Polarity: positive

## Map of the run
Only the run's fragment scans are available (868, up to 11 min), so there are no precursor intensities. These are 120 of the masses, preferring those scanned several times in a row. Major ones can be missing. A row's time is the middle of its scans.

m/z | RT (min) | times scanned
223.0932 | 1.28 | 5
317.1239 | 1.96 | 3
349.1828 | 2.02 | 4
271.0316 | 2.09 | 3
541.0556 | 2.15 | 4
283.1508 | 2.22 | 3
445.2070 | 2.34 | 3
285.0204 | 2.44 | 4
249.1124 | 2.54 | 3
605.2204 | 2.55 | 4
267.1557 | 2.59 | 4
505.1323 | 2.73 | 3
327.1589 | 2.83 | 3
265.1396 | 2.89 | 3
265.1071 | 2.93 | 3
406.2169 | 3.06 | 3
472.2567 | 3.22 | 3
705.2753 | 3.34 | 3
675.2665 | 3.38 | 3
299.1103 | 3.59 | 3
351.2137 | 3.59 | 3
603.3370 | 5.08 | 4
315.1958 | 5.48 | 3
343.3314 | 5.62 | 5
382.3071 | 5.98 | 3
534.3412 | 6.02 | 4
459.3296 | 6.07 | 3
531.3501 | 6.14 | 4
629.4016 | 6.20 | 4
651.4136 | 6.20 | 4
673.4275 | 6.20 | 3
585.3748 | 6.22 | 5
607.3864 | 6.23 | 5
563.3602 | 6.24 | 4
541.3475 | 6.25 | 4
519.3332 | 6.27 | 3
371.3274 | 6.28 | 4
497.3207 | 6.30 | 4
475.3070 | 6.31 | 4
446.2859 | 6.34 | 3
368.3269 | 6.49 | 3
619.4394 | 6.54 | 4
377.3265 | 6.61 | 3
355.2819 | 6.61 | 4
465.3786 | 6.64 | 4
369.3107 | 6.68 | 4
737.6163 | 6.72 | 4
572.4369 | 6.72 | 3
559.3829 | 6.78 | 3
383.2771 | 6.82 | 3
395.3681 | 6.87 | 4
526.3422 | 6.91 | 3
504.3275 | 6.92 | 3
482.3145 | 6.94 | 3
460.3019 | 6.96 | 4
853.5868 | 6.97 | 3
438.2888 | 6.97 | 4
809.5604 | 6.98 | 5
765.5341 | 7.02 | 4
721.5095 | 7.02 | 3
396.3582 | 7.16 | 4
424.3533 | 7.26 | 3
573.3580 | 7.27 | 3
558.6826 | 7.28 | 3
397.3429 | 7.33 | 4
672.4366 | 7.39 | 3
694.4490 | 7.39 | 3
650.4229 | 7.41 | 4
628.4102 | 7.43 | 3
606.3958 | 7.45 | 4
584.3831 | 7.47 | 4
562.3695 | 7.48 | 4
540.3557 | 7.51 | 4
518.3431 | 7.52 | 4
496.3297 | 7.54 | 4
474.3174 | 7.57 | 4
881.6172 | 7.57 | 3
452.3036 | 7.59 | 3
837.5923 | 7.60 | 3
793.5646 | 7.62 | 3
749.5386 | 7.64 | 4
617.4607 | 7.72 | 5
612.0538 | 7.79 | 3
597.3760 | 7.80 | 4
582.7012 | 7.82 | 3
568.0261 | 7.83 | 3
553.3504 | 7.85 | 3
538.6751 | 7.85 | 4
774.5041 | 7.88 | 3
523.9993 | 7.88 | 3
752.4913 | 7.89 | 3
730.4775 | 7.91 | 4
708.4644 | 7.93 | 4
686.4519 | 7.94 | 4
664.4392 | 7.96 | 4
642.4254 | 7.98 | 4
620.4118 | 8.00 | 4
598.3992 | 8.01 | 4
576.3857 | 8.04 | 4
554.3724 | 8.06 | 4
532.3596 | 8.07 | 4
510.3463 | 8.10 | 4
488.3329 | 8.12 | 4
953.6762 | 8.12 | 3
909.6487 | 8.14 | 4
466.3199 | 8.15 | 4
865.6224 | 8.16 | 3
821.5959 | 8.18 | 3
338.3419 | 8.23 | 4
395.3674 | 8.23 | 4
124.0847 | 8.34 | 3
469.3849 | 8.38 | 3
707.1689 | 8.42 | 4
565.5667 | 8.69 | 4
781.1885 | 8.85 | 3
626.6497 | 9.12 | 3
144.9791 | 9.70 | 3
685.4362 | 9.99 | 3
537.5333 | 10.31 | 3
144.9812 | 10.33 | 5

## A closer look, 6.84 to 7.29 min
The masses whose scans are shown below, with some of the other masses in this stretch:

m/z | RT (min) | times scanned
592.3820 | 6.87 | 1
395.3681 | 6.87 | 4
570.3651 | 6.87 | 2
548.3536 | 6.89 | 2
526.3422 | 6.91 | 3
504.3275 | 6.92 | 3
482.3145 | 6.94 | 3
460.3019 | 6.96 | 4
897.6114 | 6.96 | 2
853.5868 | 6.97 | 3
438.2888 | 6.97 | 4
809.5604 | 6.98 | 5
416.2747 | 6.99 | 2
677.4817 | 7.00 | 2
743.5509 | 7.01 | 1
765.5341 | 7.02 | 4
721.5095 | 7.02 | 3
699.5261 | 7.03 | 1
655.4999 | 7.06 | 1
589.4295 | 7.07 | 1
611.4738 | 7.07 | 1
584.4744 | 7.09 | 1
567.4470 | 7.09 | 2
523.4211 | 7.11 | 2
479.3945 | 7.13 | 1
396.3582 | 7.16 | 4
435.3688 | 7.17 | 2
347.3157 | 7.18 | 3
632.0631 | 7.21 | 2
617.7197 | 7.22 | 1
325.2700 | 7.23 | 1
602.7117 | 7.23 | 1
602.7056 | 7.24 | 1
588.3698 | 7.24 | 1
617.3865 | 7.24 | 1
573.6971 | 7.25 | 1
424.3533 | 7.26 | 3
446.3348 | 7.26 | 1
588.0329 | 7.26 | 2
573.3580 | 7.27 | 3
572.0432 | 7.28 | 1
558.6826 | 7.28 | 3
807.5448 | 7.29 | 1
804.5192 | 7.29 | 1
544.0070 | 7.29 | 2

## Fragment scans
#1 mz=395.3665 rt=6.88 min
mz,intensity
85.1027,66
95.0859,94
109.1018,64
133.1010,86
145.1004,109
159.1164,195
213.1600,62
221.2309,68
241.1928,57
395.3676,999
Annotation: Best ion formula, uncertain: C29H47+.

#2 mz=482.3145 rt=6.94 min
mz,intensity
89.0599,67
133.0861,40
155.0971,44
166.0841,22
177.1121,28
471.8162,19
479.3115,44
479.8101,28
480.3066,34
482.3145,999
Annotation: Low-mass fragments fit 133.0861 C6H13O3+, 89.0599 C4H9O2+. Commonly read as 133.0861 (polyethylene glycol unit), 89.0599 (polyethylene glycol unit), though other structures fit. No formula scored well. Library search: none.

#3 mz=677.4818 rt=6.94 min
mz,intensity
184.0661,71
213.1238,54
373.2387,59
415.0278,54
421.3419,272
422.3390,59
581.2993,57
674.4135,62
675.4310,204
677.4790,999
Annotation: Best ion formula, uncertain: C34H70NaO11+. Another ion of the same compound would help confirm this.

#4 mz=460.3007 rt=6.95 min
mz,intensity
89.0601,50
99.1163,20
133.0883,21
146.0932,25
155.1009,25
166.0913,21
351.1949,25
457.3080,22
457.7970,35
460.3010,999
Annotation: Low-mass fragments fit 99.1163 C7H15+, 89.0601 C4H9O2+. Commonly read as 89.0601 (polyethylene glycol unit), though other structures fit. No formula scored well. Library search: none.

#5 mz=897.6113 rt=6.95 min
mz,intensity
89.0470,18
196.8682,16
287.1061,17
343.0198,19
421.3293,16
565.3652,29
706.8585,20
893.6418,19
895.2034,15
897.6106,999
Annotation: Best ion formula, uncertain: C44H90NaO16+. Another ion of the same compound would help confirm this.

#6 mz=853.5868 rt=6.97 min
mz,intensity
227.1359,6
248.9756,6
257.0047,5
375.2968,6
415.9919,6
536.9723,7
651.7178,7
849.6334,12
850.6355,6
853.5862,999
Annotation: Best ion formula, uncertain: C42H86NaO15+. Another ion of the same compound would help confirm this.

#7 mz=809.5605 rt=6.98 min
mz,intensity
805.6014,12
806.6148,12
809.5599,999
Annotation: Best ion formula, uncertain: C40H82NaO14+. Another ion of the same compound would help confirm this.

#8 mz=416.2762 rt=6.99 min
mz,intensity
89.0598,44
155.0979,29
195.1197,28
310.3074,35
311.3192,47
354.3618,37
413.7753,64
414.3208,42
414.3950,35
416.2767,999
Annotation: Low-mass fragments fit 89.0598 C4H9O2+. Commonly read as 89.0598 (polyethylene glycol unit), though other structures fit. No formula scored well. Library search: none.

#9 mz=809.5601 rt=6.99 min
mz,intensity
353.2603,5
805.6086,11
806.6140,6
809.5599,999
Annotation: Best ion formula, uncertain: C40H82NaO14+. Another ion of the same compound would help confirm this.

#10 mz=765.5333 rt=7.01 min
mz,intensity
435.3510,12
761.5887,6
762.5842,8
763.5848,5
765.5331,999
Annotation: Best ion formula, uncertain: C38H78NaO13+. Another ion of the same compound would help confirm this.

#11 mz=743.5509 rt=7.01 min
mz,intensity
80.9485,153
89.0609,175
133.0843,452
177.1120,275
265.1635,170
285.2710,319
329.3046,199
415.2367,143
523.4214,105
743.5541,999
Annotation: Best ion formula, uncertain: C38H79O13+. A better scan would help confirm this.

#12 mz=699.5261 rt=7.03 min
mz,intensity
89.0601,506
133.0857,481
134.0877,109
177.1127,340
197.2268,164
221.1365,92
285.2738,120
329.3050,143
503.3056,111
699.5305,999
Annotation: Low-mass fragments fit 133.0857 C6H13O3+, 89.0601 C4H9O2+. Commonly read as 133.0857 (polyethylene glycol unit), 89.0601 (polyethylene glycol unit), though other structures fit. No formula scored well. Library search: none.

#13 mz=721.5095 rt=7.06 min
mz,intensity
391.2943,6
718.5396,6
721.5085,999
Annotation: Best ion formula, uncertain: C36H74NaO12+. Another ion of the same compound would help confirm this.

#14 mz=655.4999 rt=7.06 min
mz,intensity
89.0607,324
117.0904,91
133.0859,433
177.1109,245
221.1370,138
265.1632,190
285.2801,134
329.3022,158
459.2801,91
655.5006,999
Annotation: Best ion formula, uncertain: C34H71O11+. A better scan would help confirm this.
Possible structures for C34H70O11 [M+H]+ (probability): CCCCCCCCCCCCCCOCCOCCOCCOCCOCCOCCOCCOCCOCCOCCO 24% | not listed 76%
Peak formulas, by exact mass: 655.5006 precursor | 459.2801 C20H43O11+ | 265.1632 C12H25O6+ | 221.1370 C10H21O5+ | 177.1109 C8H17O4+ | 133.0859 C6H13O3+ | 117.0904 C6H13O2+

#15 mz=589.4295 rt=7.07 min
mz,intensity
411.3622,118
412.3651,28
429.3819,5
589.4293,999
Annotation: Best ion formula, uncertain: C30H62NaO9+. Another ion of the same compound would help confirm this.

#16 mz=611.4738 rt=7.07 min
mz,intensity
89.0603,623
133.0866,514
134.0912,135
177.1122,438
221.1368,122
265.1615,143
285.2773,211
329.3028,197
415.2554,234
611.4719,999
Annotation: Likely formula C32H66O10 ([M+H]+, ion C32H67O10+). Class: Organooxygen compounds. A better scan would help confirm this.
Possible structures for C32H66O10 [M+H]+ (probability): CCCCCCCCCCCCCCOCCOCCOCCOCCOCCOCCOCCOCCOCCO 28% | CC(C)(C)OCCCCCCCCCCCCOCCOCCOCCOCCOCCOCCOCCOCCO 6% | CCCCCCCCCCCCOCCCCOCCOCCOCCOCCOCCOCCOCCOCCO 4% | CCCCCCCCCCCCOCCC(C)OCCOCCOCCOCCOCCOCCOCCOCCO 4% | not listed 58%
Peak formulas, by exact mass: 611.4719 precursor | 285.2773 C18H37O2+ | 177.1122 C8H17O4+ | 133.0866 C6H13O3+ | 89.0603 C4H9O2+

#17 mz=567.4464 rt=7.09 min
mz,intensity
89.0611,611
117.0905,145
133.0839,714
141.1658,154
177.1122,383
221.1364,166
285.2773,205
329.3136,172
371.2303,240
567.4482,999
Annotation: Best ion formula, uncertain: C30H63O9+. A better scan would help confirm this.

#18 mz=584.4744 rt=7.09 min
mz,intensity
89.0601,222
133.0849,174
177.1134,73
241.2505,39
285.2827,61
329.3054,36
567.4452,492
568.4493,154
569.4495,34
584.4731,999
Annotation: Best ion formula, uncertain: C30H66NO9+. A better scan would help confirm this.
Possible structures for C30H62O9 [M+NH4]+ (probability): CCCCCCCCCCCCCCOCCOCCOCCOCCOCCOCCOCCOCCO 30% | not listed 70%
Peak formulas, by exact mass: 584.4731 precursor | 567.4452 C30H63O9+ (loss of NH3) | 133.0849 C6H13O3+ | 89.0601 C4H9O2+

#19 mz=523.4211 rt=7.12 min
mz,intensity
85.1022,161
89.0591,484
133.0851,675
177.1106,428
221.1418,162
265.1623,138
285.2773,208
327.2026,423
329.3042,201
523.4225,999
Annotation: Best ion formula, uncertain: C28H59O8+. A better scan would help confirm this.

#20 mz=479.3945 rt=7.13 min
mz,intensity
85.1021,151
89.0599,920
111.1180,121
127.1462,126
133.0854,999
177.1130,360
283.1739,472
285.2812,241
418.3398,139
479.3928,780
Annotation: Likely formula C26H54O7 ([M+H]+, ion C26H55O7+). A better scan would help confirm this.
Possible structures for C26H54O7 [M+H]+ (probability): 3,6,9,12,15,18-Hexaoxadotriacontan-1-ol, CCCCCCCCCCCCCCOCCOCCOCCOCCOCCOCCO 18% | CCCCCCCCCCOCCOCCOCCOCCOCCOCCCCCCO 3% | not listed 79%
Peak formulas, by exact mass: 479.3928 precursor | 283.1739 C12H27O7+

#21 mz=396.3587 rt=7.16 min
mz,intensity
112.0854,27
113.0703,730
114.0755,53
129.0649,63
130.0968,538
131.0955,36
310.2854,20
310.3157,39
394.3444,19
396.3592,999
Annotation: Likely formula C23H45N3O2 ([M+H]+, ion C23H46N3O2+).
Possible structures for C23H45N3O2 [M+H]+ (probability): CCCCCCCCCCCCCCCCCC(=O)NCCN1CCNC1=O (in silico) 20% | not listed 80%
Peak formulas, by exact mass: 396.3592 precursor | 130.0968 C5H12N3O+ | 129.0649 C5H9N2O2+ | 113.0703 C5H9N2O+

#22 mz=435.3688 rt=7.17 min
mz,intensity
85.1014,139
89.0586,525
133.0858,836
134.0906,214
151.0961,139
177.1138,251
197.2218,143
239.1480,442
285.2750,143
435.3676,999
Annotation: Likely formula C24H50O6 ([M+H]+, ion C24H51O6+). A better scan would help confirm this.
Possible structures for C24H50O6 [M+H]+ (probability): CCCCCCCCCCCCCCOCCOCCOCCOCCOCCO 34% | CCCCCCCCOCCOCCOCCOCCOCCOCCCCCC 17% | CCCCCCCCCCOCCOCCOCCOCCOCCOCCCC 4% | CCCCCCCOCCOCCOCCOCCOCCOCCCCCCC 4% | not listed 41%
Peak formulas, by exact mass: 435.3676 precursor | 239.1480 C10H23O6+ | 151.0961 C6H15O4+ | 85.1014 C6H13+

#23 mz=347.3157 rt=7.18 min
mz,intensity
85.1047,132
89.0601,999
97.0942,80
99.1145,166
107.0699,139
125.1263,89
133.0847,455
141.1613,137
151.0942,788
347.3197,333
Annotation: Likely formula C20H42O4 ([M+H]+, ion C20H43O4+). A better scan would help confirm this.
Possible structures for C20H42O4 [M+H]+ (probability): 2-[2-(2-tetradecoxyethoxy)ethoxy]ethanol, CCCCCCCCCCCCCCOCCOCCOCCO 34% | 2-[2-(2-tetradecan-5-yloxyethoxy)ethoxy]ethanol, CCCCCCCCCC(CCCC)OCCOCCOCCO 3% | not listed 63%
Peak formulas, by exact mass: 107.0699 C4H11O3+

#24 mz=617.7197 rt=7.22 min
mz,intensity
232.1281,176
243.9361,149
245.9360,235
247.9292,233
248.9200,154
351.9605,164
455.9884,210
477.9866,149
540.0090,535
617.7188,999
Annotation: Likely inorganic or metal-containing ion.

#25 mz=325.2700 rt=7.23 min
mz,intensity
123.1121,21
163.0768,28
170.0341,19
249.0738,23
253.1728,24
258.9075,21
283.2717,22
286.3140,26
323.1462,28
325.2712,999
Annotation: Best ion formula, uncertain: C18H38NaO3+. Another ion of the same compound would help confirm this.

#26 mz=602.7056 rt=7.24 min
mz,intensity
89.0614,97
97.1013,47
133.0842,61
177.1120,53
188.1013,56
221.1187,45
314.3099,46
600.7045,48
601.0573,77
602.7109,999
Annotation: Low-mass fragments fit 97.1013 C7H13+. No formula scored well. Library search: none.

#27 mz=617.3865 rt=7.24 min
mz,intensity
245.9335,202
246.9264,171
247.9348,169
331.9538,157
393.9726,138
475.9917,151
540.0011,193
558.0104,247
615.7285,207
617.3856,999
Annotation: Best ion formula, uncertain: C30H58NaO11+. The call may need more than this one scan. Some main peaks are unassigned, so the spectrum may be mixed.

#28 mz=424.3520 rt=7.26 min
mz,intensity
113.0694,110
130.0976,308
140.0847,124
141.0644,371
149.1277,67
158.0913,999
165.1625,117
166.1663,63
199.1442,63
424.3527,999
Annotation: Composition C24H46N3O3+; not identified further. A better scan would help confirm this.
Peak formulas, by exact mass: 424.3527 precursor | 199.1442 C10H19N2O2+ | 165.1625 C12H21+ | 158.0913 C6H12N3O2+ | 149.1277 C6H17N2O2+ | 130.0976 C5H12N3O+

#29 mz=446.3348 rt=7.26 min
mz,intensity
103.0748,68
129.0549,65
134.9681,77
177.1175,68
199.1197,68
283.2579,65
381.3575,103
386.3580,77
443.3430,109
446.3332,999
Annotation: Best ion formula, uncertain: C24H45N3NaO3+. Another ion of the same compound would help confirm this.

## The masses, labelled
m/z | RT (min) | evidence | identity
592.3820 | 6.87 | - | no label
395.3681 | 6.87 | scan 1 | tentatively C29H47+
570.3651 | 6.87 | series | likely a PEG-type polymer or detergent, one of a series with steps of C2H4O
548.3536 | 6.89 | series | likely a PEG-type polymer or detergent, one of a series with steps of C2H4O
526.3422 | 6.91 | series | likely a PEG-type polymer or detergent, one of a series with steps of C2H4O
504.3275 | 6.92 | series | likely a PEG-type polymer or detergent, one of a series with steps of C2H4O
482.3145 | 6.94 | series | likely a PEG-type polymer or detergent, one of a series with steps of C2H4O
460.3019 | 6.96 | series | likely a PEG-type polymer or detergent, one of a series with steps of C2H4O
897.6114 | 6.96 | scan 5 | tentatively C44H90NaO16+
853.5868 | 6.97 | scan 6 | tentatively C42H86NaO15+
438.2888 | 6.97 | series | likely a PEG-type polymer or detergent, one of a series with steps of C2H4O
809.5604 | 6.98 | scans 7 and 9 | tentatively C40H82NaO14+
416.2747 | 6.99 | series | likely a PEG-type polymer or detergent, one of a series with steps of C2H4O
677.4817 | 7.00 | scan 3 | tentatively C34H70NaO11+
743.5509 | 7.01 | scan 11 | tentatively C38H79O13+, in a PEG-type series, so probably a contaminant
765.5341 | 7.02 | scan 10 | tentatively C38H78NaO13+
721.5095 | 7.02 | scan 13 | tentatively C36H74NaO12+
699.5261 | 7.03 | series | likely a PEG-type polymer or detergent, one of a series with steps of C2H4O
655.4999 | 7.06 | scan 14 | tentatively C34H71O11+, in a PEG-type series, so probably a contaminant
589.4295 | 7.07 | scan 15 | tentatively C30H62NaO9+
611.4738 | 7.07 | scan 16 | probably C32H66O10 [M+H]+, in a PEG-type series, so probably a contaminant
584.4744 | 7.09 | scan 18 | tentatively C30H66NO9+
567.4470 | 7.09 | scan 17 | tentatively C30H63O9+, in a PEG-type series, so probably a contaminant
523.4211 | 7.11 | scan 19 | tentatively C28H59O8+, in a PEG-type series, so probably a contaminant
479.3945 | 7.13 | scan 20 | probably C26H54O7 [M+H]+, in a PEG-type series, so probably a contaminant
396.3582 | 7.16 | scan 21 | probably C23H45N3O2 [M+H]+
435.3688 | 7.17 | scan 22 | probably C24H50O6 [M+H]+, in a PEG-type series, so probably a contaminant
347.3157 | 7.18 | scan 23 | probably C20H42O4 [M+H]+
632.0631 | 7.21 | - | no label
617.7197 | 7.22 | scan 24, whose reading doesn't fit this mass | no label
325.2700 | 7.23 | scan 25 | tentatively C18H38NaO3+
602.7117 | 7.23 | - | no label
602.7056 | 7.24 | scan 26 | no label
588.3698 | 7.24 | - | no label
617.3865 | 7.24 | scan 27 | tentatively C30H58NaO11+ (the spectrum may be mixed)
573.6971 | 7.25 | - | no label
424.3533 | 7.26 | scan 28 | probably C24H46N3O3+
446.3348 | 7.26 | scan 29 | tentatively C24H45N3NaO3+
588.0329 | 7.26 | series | likely a PEG-type polymer or detergent, one of a series with steps of C2H4O
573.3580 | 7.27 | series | likely a PEG-type polymer or detergent, one of a series with steps of C2H4O
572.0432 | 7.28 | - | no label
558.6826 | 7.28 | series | likely a PEG-type polymer or detergent, one of a series with steps of C2H4O
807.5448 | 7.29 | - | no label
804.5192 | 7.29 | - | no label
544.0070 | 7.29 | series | likely a PEG-type polymer or detergent, one of a series with steps of C2H4O